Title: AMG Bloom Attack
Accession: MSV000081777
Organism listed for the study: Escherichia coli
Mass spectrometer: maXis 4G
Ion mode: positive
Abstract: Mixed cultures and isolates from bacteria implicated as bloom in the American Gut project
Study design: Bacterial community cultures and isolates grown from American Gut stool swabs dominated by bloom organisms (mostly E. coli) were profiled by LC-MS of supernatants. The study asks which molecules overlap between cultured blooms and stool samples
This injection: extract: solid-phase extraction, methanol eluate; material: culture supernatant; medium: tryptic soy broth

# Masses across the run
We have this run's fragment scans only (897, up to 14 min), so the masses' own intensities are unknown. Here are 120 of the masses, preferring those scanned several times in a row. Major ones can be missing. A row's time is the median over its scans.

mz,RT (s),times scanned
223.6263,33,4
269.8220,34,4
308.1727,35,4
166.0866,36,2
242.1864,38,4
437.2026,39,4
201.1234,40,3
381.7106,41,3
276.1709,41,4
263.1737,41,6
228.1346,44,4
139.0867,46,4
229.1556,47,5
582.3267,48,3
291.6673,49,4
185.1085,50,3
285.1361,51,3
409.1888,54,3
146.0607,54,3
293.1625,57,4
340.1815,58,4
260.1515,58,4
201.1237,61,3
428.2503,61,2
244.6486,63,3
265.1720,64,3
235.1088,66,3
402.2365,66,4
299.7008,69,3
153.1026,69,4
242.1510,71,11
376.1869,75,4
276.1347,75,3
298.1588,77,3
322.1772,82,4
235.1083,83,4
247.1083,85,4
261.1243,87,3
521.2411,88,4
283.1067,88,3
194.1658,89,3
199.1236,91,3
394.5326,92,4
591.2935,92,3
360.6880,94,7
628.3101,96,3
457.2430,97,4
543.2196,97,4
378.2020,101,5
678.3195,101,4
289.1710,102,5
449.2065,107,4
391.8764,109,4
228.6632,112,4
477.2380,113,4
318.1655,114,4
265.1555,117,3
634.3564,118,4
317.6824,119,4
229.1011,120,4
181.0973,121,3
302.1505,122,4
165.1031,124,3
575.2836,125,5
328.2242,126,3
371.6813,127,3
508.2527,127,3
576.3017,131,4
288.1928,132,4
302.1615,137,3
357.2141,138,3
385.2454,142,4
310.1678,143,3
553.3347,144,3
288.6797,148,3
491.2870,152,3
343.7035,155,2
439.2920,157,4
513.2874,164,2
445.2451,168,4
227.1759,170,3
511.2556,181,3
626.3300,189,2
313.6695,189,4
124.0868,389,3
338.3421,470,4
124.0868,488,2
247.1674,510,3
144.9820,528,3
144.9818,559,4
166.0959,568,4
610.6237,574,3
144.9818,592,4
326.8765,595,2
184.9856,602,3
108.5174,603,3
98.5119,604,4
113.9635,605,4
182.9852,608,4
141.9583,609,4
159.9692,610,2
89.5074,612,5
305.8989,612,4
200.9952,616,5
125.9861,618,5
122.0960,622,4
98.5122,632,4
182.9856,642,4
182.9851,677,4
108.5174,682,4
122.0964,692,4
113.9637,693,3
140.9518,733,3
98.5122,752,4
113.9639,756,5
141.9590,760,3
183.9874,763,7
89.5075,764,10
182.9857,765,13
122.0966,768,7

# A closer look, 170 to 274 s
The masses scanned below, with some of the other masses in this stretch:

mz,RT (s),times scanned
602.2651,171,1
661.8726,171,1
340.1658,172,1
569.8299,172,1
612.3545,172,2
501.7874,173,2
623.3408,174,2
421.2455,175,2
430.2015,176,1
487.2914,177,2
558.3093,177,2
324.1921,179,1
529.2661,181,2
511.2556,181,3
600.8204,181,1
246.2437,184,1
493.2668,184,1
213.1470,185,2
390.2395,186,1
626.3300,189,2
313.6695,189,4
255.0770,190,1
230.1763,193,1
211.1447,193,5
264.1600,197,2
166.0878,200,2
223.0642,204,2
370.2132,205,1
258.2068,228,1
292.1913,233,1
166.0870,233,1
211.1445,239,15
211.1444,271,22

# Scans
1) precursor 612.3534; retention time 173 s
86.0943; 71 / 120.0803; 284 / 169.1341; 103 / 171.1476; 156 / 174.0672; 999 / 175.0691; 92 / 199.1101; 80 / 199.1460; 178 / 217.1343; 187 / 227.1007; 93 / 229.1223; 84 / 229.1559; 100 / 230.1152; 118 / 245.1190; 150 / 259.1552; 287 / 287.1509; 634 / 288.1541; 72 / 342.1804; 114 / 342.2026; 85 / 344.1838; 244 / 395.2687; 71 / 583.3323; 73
Unknown.

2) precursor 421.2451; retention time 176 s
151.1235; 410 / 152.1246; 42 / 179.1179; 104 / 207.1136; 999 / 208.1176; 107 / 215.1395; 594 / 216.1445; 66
Likely formula C21H32N4O5 ([M+H]+, ion C21H33N4O5+). Confidence 0.84.

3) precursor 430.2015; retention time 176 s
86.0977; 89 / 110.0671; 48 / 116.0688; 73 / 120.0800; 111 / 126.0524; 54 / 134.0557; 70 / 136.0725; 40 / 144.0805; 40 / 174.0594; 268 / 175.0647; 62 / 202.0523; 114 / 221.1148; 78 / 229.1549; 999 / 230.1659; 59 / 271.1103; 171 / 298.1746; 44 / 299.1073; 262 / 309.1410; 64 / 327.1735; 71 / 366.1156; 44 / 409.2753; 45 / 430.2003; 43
Likely formula C19H31N3O6S ([M+H]+, ion C19H32N3O6S+). A better scan would help confirm this. Confidence 0.86.

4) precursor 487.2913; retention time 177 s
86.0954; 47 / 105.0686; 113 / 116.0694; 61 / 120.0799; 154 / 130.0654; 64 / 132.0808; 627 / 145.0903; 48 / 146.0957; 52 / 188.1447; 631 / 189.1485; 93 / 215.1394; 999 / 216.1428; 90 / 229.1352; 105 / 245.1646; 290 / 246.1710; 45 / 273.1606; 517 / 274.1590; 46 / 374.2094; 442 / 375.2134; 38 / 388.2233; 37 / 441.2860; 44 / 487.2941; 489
Likely formula C26H38N4O5 ([M+H]+, ion C26H39N4O5+). Confidence 0.76.

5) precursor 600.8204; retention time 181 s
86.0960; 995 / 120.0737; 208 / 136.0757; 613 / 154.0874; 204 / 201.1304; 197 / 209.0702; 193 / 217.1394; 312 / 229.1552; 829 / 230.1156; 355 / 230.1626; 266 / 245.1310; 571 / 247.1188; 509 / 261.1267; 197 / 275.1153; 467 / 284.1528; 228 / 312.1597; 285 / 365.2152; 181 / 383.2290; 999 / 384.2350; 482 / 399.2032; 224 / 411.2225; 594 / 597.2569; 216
By mass alone: 154.0874 C8H12NO2+, 86.0960 C5H12N+. Commonly read as 86.0960 (leucine or isoleucine immonium), though other structures fit.

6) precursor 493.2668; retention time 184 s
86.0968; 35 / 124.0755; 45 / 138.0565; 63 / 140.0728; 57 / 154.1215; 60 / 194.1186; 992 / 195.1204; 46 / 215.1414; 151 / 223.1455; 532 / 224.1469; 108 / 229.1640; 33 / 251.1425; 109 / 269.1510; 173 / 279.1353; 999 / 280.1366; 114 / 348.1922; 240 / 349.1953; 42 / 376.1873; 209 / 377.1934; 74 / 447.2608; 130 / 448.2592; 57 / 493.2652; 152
Neutral losses: CH2O2 to 447.2608. Likely formula C24H36N4O7 ([M+H]+, ion C24H37N4O7+). Confidence 0.87.

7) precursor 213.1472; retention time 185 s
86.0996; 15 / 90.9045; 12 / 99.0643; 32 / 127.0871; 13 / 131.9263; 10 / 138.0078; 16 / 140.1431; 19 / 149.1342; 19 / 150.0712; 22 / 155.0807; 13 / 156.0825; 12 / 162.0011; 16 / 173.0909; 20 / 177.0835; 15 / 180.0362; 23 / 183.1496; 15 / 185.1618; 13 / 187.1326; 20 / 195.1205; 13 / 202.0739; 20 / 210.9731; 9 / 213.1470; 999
The ion is C10H22NaO3+. Another ion of the same compound would help confirm this.

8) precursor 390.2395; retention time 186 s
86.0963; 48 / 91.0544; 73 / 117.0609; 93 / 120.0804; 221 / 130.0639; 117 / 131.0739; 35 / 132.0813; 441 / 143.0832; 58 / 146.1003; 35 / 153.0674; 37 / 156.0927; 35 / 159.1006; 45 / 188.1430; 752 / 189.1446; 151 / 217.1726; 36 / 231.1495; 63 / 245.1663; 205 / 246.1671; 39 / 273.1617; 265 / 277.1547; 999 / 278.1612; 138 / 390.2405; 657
Best ion formula, uncertain: C21H32N3O4+. Confidence 0.78.

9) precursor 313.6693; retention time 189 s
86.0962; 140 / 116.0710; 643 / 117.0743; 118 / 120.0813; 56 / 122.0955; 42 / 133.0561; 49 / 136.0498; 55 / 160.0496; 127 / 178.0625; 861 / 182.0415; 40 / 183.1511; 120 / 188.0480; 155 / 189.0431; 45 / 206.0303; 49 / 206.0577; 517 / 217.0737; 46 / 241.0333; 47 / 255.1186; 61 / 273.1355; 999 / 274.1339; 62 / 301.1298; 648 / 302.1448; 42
By mass alone: 86.0962 C5H12N+.

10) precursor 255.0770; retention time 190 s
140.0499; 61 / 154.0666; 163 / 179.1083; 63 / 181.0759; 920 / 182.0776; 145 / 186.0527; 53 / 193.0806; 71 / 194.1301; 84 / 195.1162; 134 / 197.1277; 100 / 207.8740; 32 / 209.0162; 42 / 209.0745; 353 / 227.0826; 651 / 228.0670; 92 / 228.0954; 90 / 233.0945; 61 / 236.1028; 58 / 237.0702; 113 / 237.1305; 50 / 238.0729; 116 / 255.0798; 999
Neutral losses: HCN to 228.0670, CO to 227.0826, C2H2O3 to 181.0759.

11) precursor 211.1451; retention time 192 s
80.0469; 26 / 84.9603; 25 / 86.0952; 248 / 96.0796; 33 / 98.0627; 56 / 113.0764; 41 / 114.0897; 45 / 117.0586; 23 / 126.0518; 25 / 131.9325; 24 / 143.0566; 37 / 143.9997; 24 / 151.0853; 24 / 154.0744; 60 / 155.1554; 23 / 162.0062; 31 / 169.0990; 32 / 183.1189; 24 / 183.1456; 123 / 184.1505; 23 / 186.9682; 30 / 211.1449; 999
Neutral losses: C3H6 to 169.0990. Likely formula C11H18N2O2 ([M+H]+, ion C11H19N2O2+).

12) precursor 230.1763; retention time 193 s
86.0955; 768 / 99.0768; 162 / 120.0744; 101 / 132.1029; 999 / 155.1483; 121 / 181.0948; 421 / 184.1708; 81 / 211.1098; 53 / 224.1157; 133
Likely formula C12H23NO3 ([M+H]+, ion C12H24NO3+). Confidence 0.91. Likely class: Carboxylic acids and derivatives. A better scan would help confirm this.

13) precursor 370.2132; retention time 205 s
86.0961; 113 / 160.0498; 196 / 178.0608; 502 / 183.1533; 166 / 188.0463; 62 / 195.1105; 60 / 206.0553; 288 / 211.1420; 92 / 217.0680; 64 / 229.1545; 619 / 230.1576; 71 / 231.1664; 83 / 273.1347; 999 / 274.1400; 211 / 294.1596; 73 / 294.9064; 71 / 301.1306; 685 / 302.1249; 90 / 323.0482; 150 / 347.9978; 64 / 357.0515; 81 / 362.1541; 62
Best ion formula, uncertain: C21H28N3O3+. Another ion of the same compound would help confirm this. Confidence 0.56.

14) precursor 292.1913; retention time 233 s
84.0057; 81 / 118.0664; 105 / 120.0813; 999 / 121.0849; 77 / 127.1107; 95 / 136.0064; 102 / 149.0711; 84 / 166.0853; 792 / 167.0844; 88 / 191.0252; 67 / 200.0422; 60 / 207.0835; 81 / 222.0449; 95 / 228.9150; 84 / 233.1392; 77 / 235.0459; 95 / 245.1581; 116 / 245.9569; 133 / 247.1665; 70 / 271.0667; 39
Likely formula C17H25NO3 ([M+H]+, ion C17H26NO3+). A better scan would help confirm this. Confidence 0.91.
Chance of each structure for C17H25NO3 [M+H]+:
0.19 Phe-C8:0, CCCCCCCC(=O)NC(Cc1ccccc1)C(=O)O
0.03 CC(C)CCCCC(=O)NC(Cc1ccccc1)C(=O)O (in silico)
0.78 something else

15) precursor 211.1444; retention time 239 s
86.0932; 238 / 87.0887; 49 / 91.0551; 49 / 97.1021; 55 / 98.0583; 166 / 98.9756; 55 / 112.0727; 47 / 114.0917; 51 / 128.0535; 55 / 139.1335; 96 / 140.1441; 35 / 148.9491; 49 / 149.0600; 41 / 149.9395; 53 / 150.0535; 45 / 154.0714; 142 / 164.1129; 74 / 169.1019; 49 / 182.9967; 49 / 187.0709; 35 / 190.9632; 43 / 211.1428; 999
The ion is C11H19N2O2+. A better scan would help confirm this.

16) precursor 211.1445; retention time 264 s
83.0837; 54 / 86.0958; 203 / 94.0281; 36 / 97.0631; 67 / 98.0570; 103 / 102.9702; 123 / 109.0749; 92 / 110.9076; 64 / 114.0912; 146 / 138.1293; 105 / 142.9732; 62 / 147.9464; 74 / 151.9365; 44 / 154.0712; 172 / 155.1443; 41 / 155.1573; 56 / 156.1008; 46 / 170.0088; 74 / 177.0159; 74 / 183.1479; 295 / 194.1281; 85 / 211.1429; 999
Neutral losses: CO to 183.1479. [M+H]+ of C11H18N2O2; a weak lead is Cyclo(proline-leucine), CC(C)CC1NC(=O)C2CCCN2C1=O or something close to it.

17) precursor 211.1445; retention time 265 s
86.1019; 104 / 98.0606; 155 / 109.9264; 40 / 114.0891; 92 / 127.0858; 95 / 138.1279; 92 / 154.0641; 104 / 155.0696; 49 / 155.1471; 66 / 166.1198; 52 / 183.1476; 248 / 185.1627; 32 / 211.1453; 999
Neutral losses: CO to 183.1476. [M+H]+ of C11H18N2O2; a weak lead is Cyclo(proline-leucine), CC(C)CC1NC(=O)C2CCCN2C1=O or something close to it. Confidence 0.63. Likely class: Carboxylic acids and derivatives.
Chance of each structure for C11H18N2O2 [M+H]+:
0.43 Cyclo(proline-leucine), CC(C)CC1NC(=O)C2CCCN2C1=O
0.04 CCCCC1NC(=O)C2CCCN2C1=O
0.53 something else

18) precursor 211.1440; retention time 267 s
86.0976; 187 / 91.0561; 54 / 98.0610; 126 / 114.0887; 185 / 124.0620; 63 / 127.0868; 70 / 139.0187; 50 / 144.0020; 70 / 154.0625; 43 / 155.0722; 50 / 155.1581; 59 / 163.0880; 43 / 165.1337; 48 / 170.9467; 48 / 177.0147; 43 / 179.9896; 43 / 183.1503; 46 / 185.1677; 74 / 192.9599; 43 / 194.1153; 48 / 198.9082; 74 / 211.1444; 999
Neutral losses: NH3 to 194.1153. [M+H]+ of C11H18N2O2; a weak lead is Cyclo(proline-leucine), CC(C)CC1NC(=O)C2CCCN2C1=O or something close to it.

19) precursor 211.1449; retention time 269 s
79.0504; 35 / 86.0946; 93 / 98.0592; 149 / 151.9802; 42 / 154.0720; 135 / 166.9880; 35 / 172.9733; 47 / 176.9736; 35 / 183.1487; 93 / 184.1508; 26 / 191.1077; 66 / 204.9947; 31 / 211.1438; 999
Neutral losses: CO to 183.1487. [M+H]+ of C11H18N2O2; a weak lead is Cyclo(proline-leucine), CC(C)CC1NC(=O)C2CCCN2C1=O or something close to it. Confidence 0.53.
Chance of each structure for C11H18N2O2 [M+H]+:
0.43 Cyclo(proline-leucine), CC(C)CC1NC(=O)C2CCCN2C1=O
0.04 CCCCC1NC(=O)C2CCCN2C1=O
0.53 something else

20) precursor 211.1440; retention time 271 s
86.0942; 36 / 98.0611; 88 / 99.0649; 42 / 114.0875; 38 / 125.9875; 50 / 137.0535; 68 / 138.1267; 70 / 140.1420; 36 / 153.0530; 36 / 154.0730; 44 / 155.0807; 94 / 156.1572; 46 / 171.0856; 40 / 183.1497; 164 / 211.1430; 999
Neutral losses: CO to 183.1497, C4H8 to 155.0807. [M+H]+ of C11H18N2O2; a weak lead is Cyclo(proline-leucine), CC(C)CC1NC(=O)C2CCCN2C1=O or something close to it. Confidence 0.63.
Chance of each structure for C11H18N2O2 [M+H]+:
0.43 Cyclo(proline-leucine), CC(C)CC1NC(=O)C2CCCN2C1=O
0.08 CCCCC1NC(=O)C2CCCN2C1=O
0.49 something else

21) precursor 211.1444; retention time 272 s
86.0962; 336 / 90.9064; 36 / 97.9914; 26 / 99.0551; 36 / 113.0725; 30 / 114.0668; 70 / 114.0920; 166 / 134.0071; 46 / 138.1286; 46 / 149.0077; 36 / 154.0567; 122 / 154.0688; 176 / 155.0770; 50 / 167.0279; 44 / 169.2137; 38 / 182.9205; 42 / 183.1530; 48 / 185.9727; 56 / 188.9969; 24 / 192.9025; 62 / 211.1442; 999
[M+H]+ of C11H18N2O2; a weak lead is Cyclo(proline-leucine), CC(C)CC1NC(=O)C2CCCN2C1=O or something close to it.

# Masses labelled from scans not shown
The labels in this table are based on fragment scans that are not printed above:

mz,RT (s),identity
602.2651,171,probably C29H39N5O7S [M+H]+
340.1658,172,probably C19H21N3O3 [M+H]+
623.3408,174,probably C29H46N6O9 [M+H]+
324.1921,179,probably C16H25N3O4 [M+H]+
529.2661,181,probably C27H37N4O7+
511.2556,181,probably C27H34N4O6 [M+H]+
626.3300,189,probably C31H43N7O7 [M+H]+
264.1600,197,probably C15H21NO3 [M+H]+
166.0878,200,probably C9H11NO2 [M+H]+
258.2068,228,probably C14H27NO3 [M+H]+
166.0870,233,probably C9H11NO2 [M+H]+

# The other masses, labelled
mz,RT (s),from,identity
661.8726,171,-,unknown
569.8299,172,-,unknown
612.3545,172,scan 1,unknown
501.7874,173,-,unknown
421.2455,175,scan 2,probably C21H32N4O5 [M+H]+
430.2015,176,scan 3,probably C19H31N3O6S [M+H]+
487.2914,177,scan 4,probably C26H38N4O5 [M+H]+
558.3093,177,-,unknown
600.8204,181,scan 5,unknown
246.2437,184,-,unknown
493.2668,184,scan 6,probably C24H36N4O7 [M+H]+
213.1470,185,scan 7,probably C10H22NaO3+
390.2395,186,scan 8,tentatively C21H32N3O4+
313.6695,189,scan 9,unknown
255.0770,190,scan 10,unknown
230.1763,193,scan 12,probably C12H23NO3 [M+H]+
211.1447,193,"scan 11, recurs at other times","probably C11H18N2O2 [M+H]+ (perhaps background, or a peak's tail)"
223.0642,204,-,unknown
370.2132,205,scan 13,tentatively C21H28N3O3+
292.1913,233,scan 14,probably C17H25NO3 [M+H]+
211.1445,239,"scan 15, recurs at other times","probably C11H19N2O2+ (perhaps background, or a peak's tail)"
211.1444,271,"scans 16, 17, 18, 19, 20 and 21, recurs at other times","tentatively Cyclo(proline-leucine) or an isomer, C11H18N2O2 [M+H]+ (perhaps background, or a peak's tail)"